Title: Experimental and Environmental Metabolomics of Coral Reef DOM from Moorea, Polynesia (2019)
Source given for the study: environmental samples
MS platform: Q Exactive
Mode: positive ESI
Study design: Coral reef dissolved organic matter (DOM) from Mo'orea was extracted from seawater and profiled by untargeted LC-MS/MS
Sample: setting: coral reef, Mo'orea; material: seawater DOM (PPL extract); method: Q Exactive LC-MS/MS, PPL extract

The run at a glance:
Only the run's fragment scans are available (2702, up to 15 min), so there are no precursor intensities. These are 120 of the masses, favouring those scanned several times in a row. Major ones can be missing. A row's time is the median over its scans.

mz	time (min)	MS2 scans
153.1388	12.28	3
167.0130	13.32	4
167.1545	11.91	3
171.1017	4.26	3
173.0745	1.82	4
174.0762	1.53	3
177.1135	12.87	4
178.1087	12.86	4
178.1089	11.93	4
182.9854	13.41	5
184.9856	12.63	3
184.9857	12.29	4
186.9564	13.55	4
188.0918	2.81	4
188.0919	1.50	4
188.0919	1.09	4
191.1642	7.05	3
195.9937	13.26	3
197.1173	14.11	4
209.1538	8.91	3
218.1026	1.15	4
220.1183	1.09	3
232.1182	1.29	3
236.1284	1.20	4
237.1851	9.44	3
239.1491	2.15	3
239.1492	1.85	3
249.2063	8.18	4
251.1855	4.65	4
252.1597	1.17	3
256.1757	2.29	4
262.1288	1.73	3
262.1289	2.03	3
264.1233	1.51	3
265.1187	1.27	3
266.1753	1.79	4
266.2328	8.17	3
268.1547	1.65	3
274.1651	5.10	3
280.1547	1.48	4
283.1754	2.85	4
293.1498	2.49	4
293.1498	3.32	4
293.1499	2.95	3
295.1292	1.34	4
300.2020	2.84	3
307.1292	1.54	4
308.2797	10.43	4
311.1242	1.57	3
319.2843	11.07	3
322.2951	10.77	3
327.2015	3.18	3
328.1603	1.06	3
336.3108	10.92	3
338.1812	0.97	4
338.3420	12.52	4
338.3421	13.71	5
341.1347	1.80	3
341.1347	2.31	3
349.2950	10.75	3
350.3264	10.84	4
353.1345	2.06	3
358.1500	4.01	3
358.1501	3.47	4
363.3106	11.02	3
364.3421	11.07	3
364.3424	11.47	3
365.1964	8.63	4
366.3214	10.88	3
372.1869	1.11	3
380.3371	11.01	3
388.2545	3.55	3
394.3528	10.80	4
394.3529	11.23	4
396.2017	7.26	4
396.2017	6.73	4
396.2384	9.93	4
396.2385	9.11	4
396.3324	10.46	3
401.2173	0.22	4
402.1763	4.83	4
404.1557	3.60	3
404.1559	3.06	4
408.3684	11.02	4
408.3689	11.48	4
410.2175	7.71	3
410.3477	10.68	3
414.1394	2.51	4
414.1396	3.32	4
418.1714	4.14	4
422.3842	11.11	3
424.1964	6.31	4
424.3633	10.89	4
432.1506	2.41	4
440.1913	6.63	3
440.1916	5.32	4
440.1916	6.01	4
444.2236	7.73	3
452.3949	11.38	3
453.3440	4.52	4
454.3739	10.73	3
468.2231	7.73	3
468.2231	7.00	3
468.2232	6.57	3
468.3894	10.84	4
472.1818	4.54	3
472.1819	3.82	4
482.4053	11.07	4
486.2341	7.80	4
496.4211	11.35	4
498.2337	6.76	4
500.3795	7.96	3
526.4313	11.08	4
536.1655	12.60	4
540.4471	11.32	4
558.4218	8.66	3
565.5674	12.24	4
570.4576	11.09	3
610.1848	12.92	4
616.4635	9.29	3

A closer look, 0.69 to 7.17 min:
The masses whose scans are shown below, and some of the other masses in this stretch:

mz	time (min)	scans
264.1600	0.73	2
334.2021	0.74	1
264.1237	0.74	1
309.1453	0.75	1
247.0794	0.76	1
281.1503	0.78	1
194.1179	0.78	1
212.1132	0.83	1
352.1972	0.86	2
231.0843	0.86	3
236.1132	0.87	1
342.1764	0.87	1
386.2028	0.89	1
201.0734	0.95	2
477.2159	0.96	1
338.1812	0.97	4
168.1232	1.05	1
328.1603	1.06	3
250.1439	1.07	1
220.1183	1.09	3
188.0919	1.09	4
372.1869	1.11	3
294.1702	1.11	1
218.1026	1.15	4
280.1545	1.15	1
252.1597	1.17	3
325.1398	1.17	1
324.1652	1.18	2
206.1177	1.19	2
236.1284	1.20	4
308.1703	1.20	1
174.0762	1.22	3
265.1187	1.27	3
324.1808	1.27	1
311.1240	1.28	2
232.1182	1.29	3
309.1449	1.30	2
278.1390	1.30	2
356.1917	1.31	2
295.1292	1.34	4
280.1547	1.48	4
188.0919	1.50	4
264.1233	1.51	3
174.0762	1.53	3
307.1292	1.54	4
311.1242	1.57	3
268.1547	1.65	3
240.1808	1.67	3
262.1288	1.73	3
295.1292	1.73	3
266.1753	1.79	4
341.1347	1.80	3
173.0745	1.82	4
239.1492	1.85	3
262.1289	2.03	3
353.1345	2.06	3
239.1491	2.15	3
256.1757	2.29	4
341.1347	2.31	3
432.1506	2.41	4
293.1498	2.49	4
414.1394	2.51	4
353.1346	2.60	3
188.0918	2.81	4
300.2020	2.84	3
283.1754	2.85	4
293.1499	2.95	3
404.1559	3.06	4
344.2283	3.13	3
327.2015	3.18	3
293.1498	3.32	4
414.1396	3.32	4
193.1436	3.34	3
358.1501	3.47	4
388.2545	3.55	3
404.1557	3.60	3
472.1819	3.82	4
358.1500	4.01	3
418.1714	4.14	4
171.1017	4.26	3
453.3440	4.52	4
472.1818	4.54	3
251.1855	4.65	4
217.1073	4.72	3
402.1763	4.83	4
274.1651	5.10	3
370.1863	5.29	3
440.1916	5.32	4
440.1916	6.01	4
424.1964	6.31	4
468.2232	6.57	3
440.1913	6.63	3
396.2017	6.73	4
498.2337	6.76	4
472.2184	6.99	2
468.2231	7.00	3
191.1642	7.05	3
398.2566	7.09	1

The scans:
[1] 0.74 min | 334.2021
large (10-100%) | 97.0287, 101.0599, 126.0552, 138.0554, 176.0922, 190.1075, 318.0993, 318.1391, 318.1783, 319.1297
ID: Ion C19H28NO4+, likely [M+H]+ of C19H27NO4; structure open. A better scan would help confirm this. Estimated probability 0.71.

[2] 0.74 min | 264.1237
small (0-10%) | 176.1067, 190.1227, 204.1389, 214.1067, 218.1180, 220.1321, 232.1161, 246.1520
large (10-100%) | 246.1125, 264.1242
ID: Neutral losses: H2O to 246.1125, CH2O2 to 218.1180, C2H2O3 to 190.1227. Assigned ions: 246.1125 C14H16NO3+, 218.1180 C13H16NO2+, 214.1067 C10H16NO4+, 190.1227 C12H16NO+. Best ion formula, uncertain: C14H18NO4+. Estimated probability 0.88.

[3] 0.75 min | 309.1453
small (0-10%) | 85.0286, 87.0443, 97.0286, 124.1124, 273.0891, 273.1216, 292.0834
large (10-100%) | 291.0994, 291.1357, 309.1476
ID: Neutral losses: H2O to 291.1357. By mass alone: 124.1124 C8H14N+, 97.0286 C5H5O2+, 87.0443 C4H7O2+, 85.0286 C4H5O2+.

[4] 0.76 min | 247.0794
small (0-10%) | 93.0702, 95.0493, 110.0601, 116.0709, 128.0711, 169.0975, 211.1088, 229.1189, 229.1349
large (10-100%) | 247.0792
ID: Best ion formula, uncertain: C8H16NaO7+.

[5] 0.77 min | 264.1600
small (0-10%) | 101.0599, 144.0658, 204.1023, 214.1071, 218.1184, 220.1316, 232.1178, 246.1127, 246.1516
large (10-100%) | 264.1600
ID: Neutral losses: C2H6O to 218.1184. Fragments: 218.1184 C13H16NO2+, 204.1023 C12H14NO2+. Best ion formula, uncertain: C15H22NO3+. Estimated probability 0.69.

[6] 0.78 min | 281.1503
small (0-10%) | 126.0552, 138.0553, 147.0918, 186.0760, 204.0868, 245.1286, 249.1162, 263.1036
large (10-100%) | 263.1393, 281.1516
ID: Neutral losses: H2O to 263.1393, 2 H2O to 245.1286. By mass alone: 147.0918 C9H11N2+, 138.0553 C7H8NO2+, 126.0552 C6H8NO2+.

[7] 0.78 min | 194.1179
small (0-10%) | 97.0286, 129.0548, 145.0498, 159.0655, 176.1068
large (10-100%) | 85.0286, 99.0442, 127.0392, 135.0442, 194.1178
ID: Neutral losses: H2O to 176.1068, C3H9N to 135.0442. By mass alone: 99.0442 C5H7O2+, 97.0286 C5H5O2+, 85.0286 C4H5O2+.

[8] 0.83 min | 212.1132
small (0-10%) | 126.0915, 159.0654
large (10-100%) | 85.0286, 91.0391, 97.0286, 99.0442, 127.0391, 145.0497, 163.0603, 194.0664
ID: Tentatively Methyl beta-galactoside, COC1OC(CO)C(O)C(O)C1O or a related isomer (C7H14O6, [M+NH4]+). Estimated probability 0.50. Class: Organooxygen compounds.

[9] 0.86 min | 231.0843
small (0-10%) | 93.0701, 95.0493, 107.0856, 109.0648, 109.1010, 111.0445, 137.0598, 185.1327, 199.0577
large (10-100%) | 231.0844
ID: Neutral losses: CH4O to 199.0577. Assigned ions: 199.0577 C7H12NaO5+, 111.0445 C6H7O2+. Ion C8H16NaO6+, likely [M+Na]+ of C8H16O6; structure open. Estimated probability 0.82.

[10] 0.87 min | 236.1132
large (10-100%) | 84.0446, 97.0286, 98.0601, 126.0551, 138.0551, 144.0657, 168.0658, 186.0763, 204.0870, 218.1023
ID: Neutral losses: H2O to 218.1023, CH4O to 204.0870. Assigned ions: 138.0551 C7H8NO2+, 126.0551 C6H8NO2+. [M+H]+ of C9H17NO6; probably Methyl 2-acetamido-2-deoxy-glucopyranoside, COC1OC(CO)C(O)C(O)C1NC(C)=O or a near isomer. Estimated probability 0.77. Class: Organooxygen compounds.

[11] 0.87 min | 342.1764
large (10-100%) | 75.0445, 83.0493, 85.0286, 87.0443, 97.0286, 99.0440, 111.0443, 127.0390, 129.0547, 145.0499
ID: Fragments: 129.0547 C6H9O3+, 85.0286 C4H5O2+. Ion C13H28NO9+, likely [M+NH4]+ of C13H24O9; structure open. Estimated probability 0.89. Class: Organooxygen compounds.

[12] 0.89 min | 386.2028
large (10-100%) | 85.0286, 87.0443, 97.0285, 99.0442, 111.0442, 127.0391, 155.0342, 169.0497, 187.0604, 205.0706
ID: Best ion formula, uncertain: C15H32NO10+. Another ion of the same compound would help confirm this. Estimated probability 0.66.

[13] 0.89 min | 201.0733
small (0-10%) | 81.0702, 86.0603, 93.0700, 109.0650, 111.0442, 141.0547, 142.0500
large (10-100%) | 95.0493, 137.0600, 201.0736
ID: Ion C7H14NaO5+, likely [M+Na]+ of C7H14O5; structure open. A better scan would help confirm this. Estimated probability 0.73.

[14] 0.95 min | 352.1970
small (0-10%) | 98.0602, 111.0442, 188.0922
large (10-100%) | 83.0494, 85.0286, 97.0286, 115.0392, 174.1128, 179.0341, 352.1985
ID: Best ion formula, uncertain: C15H30NO8+. A better scan would help confirm this. Estimated probability 0.87.

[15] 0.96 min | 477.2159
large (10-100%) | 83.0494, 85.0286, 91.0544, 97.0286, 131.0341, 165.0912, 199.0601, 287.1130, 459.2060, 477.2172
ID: Neutral losses: H2O to 459.2060. By mass alone: 165.0912 C10H13O2+, 131.0341 C5H7O4+, 97.0286 C5H5O2+, 85.0286 C4H5O2+, 83.0494 C5H7O+. Candidate ion formulas, none certain: C22H39O7P2+ 0.34; C22H37O9S+ 0.24.

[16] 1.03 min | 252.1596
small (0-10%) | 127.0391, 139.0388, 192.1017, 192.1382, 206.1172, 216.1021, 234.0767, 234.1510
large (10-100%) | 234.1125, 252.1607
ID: Neutral losses: C2H6O to 206.1172, C2H4O2 to 192.1382. Best ion formula, uncertain: C14H22NO3+.

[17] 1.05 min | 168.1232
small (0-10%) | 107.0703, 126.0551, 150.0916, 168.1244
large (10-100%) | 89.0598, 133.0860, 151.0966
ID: Neutral losses: NH3 to 151.0966, H2O + NH3 to 133.0860. Fragment formulas: 151.0966 C6H15O4+, 133.0860 C6H13O3+, 89.0598 C4H9O2+. [M+NH4]+ of C6H14O4, probably Triethylene glycol, OCCOCCOCCO. Estimated probability 0.81. Class: Organooxygen compounds.
Structure candidates for C6H14O4 [M+NH4]+, most likely first: Triethylene glycol, OCCOCCOCCO: 0.81; other: 0.19

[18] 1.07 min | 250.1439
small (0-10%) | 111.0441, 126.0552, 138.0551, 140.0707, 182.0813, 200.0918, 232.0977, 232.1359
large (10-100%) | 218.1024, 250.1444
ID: Neutral losses: C5H8 to 182.0813. Assigned ions: 126.0552 C6H8NO2+, 111.0441 C6H7O2+. The ion is C14H20NO3+. Estimated probability 1.00.

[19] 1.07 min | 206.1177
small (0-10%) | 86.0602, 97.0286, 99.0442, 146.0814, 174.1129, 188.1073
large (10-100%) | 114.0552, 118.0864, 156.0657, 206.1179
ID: Neutral losses: H2O to 188.1073. Best ion formula, uncertain: C12H16NO2+. Estimated probability 0.81.

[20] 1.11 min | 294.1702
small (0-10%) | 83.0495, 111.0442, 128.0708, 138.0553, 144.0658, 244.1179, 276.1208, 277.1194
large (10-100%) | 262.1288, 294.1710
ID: Best ion formula, uncertain: C16H24NO4+. Estimated probability 0.75.

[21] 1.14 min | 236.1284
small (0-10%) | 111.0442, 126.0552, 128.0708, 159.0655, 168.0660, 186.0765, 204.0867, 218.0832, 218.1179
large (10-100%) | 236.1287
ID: Assigned ions: 218.1179 C13H16NO2+, 168.0660 C8H10NO3+, 128.0708 C6H10NO2+, 126.0552 C6H8NO2+, 111.0442 C6H7O2+. The ion is C13H18NO3+. Estimated probability 0.99.

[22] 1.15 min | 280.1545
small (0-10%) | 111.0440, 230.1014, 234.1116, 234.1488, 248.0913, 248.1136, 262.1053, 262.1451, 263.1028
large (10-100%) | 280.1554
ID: Neutral losses: H2O to 262.1451, CH2O2 to 234.1488, C2H6O to 234.1116. Assigned ions: 234.1488 C14H20NO2+, 111.0440 C6H7O2+. Best ion formula, uncertain: C15H22NO4+. Estimated probability 0.77.

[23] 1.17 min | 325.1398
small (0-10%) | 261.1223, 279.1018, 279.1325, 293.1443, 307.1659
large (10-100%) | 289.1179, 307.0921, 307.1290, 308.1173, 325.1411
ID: Neutral losses: H2O to 307.1290, 2 H2O to 289.1179. Peaks explained: 307.1290 C15H19N2O5+, 289.1179 C15H17N2O4+. Ion C15H21N2O6+, likely [M+H]+ of C15H20N2O6; structure open. Estimated probability 0.73.

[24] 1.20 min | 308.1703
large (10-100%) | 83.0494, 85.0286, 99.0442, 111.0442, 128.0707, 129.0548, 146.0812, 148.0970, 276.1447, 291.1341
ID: Neutral losses: CH4O to 276.1447. Best ion formula, uncertain: C13H26NO7+. The call may need more than this one scan. Estimated probability 0.72.

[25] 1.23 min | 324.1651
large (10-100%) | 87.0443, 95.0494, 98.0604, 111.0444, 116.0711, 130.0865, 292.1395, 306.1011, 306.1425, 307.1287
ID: Neutral losses: CH4O to 292.1395. Best ion formula, uncertain: C13H26NO8+. Estimated probability 0.69.

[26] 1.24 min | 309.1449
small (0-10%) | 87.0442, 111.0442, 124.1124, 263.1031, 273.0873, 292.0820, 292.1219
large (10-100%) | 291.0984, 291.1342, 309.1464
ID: Neutral losses: H2O to 291.1342, C2H6O to 263.1031. The ion is C15H21N2O5+. A better scan would help confirm this. Estimated probability 0.96.

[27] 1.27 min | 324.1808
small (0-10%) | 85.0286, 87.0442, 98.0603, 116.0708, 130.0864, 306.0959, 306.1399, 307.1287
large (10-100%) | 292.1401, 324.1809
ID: Best ion formula, uncertain: C17H26NO5+. A better scan would help confirm this. Estimated probability 0.83.

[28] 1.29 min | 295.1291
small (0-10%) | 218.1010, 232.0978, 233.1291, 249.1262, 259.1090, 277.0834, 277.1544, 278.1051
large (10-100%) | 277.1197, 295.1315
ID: Neutral losses: H2O to 277.1197, 2 H2O to 259.1090.

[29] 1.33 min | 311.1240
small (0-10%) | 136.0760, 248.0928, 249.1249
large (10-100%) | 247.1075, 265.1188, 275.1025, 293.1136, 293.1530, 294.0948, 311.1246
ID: Neutral losses: H2O to 293.1136, 2 H2O to 275.1025, CH2O2 to 265.1188, CH2O2 + H2O to 247.1075. Ion C14H19N2O6+, likely [M+H]+ of C14H18N2O6; structure open. Estimated probability 0.86.

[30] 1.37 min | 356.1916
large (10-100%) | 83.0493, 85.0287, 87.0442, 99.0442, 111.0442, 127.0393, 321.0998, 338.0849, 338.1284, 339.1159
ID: Ion C14H30NO9+, likely [M+NH4]+ of C14H26O9; structure open. Estimated probability 0.90.

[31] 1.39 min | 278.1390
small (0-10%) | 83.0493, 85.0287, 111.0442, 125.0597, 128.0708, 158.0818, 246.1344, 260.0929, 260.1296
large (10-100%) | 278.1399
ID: Neutral losses: H2O to 260.1296. The ion is C15H20NO4+. Estimated probability 0.99.

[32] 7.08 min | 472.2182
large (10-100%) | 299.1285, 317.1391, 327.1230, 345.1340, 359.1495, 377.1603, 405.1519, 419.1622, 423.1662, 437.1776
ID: Ion C22H34NO10+, likely [M+NH4]+ of C22H30O10; structure open. Estimated probability 0.97.

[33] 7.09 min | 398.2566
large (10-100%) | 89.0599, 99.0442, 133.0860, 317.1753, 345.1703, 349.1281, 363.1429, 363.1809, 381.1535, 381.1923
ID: By mass alone: 133.0860 C6H13O3+, 99.0442 C5H7O2+, 89.0599 C4H9O2+. Often a marker: 133.0860 (polyethylene glycol unit), 89.0599 (polyethylene glycol unit); isomers are possible.

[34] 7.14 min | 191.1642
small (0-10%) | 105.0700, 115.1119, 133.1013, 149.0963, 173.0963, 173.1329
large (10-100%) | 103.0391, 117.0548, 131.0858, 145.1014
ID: Best ion formula, uncertain: C10H23O3+. A better scan would help confirm this. Some main peaks are unassigned, so the spectrum may be mixed.

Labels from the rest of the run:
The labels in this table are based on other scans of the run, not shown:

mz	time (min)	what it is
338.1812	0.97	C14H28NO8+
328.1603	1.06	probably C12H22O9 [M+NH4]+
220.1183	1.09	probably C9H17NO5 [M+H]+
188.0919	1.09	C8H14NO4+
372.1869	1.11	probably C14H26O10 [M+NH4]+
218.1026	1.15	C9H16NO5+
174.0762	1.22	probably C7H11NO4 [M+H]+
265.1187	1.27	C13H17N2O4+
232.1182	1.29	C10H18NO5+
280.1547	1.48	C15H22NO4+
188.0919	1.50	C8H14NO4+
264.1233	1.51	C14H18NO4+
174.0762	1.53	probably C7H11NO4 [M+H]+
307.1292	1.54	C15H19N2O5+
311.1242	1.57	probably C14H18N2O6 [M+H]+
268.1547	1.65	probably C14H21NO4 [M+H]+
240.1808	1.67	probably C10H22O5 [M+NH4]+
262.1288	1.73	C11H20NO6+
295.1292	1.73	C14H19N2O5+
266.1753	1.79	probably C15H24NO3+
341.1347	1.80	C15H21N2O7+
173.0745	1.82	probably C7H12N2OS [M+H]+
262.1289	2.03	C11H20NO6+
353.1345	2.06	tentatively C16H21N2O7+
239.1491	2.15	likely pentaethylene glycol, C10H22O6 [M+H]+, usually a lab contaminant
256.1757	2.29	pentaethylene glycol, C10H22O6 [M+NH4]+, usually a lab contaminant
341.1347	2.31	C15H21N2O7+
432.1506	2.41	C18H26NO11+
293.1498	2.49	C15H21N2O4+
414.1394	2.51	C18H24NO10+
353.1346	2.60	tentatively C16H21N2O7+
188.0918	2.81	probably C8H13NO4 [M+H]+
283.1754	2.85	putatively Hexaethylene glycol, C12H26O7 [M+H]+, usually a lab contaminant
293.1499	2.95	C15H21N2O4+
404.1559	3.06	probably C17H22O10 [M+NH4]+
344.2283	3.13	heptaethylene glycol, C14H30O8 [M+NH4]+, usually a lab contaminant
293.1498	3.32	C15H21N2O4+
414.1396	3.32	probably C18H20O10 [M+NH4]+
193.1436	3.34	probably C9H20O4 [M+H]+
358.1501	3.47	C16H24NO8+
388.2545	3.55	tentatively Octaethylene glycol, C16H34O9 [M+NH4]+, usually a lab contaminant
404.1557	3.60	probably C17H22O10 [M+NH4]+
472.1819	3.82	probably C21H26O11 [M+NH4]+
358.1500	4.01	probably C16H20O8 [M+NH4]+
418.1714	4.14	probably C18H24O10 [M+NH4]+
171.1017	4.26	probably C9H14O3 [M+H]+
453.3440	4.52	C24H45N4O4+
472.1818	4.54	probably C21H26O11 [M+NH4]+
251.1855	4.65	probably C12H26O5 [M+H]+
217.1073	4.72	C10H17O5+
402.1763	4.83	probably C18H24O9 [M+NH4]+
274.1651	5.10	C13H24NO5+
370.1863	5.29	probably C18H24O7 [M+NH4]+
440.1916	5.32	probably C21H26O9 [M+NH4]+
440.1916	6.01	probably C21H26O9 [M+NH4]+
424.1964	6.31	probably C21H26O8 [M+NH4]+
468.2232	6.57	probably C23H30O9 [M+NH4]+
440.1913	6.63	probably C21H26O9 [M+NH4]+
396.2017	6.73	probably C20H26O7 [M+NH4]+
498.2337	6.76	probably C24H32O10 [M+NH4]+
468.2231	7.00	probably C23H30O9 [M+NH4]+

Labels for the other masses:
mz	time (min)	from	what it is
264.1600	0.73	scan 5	tentatively C15H22NO3+
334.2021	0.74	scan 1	probably C19H27NO4 [M+H]+
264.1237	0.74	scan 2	tentatively C14H18NO4+
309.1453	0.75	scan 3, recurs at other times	not assigned (perhaps background, or a peak's tail)
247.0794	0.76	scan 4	tentatively C8H16NaO7+
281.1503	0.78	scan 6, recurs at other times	not assigned (perhaps background, or a peak's tail)
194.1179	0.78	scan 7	not assigned
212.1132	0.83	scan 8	tentatively Methyl beta-galactoside or an isomer, C7H14O6 [M+NH4]+
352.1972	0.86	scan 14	tentatively C15H30NO8+
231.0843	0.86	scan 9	probably C8H16O6 [M+Na]+
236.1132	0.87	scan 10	likely Methyl 2-acetamido-2-deoxy-glucopyranoside or an isomer, C9H17NO6 [M+H]+
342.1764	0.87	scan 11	probably C13H24O9 [M+NH4]+
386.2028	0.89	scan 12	tentatively C15H32NO10+
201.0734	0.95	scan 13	probably C7H14O5 [M+Na]+
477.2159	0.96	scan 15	not assigned
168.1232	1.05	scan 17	likely Triethylene glycol, C6H14O4 [M+NH4]+, usually a lab contaminant
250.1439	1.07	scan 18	C14H20NO3+
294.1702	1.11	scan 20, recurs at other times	tentatively C16H24NO4+ (perhaps background, or a peak's tail)
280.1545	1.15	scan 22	tentatively C15H22NO4+
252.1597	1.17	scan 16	tentatively C14H22NO3+
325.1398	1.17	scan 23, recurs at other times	probably C15H20N2O6 [M+H]+ (perhaps background, or a peak's tail)
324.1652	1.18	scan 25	tentatively C13H26NO8+
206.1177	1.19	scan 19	tentatively C12H16NO2+
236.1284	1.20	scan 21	C13H18NO3+
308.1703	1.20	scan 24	tentatively C13H26NO7+
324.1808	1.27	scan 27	tentatively C17H26NO5+
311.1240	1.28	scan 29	probably C14H18N2O6 [M+H]+
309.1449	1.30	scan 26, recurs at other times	probably C15H21N2O5+ (perhaps background, or a peak's tail)
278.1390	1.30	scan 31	C15H20NO4+
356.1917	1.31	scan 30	probably C14H26O9 [M+NH4]+
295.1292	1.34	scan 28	not assigned
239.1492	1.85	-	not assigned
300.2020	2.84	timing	probably [M+NH4]+ of the molecule that gives 283.1754 (putatively Hexaethylene glycol), usually a lab contaminant
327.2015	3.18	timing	probably [M+H]+ of the molecule that gives 344.2283 (heptaethylene glycol), usually a lab contaminant
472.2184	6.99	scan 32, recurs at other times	probably C22H30O10 [M+NH4]+ (perhaps background, or a peak's tail)
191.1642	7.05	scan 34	tentatively C10H23O3+ (the spectrum may be mixed)
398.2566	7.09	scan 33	not assigned

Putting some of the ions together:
- At 2.85 min, 2 masses probably come from one molecule, putatively Hexaethylene glycol (C12H26O7), usually a lab contaminant: 283.1754 [M+H]+ and 300.2020 [M+NH4]+.
- At 3.13 min, 2 masses probably come from one molecule, heptaethylene glycol (C14H30O8), usually a lab contaminant: 344.2283 [M+NH4]+ and 327.2015 [M+H]+.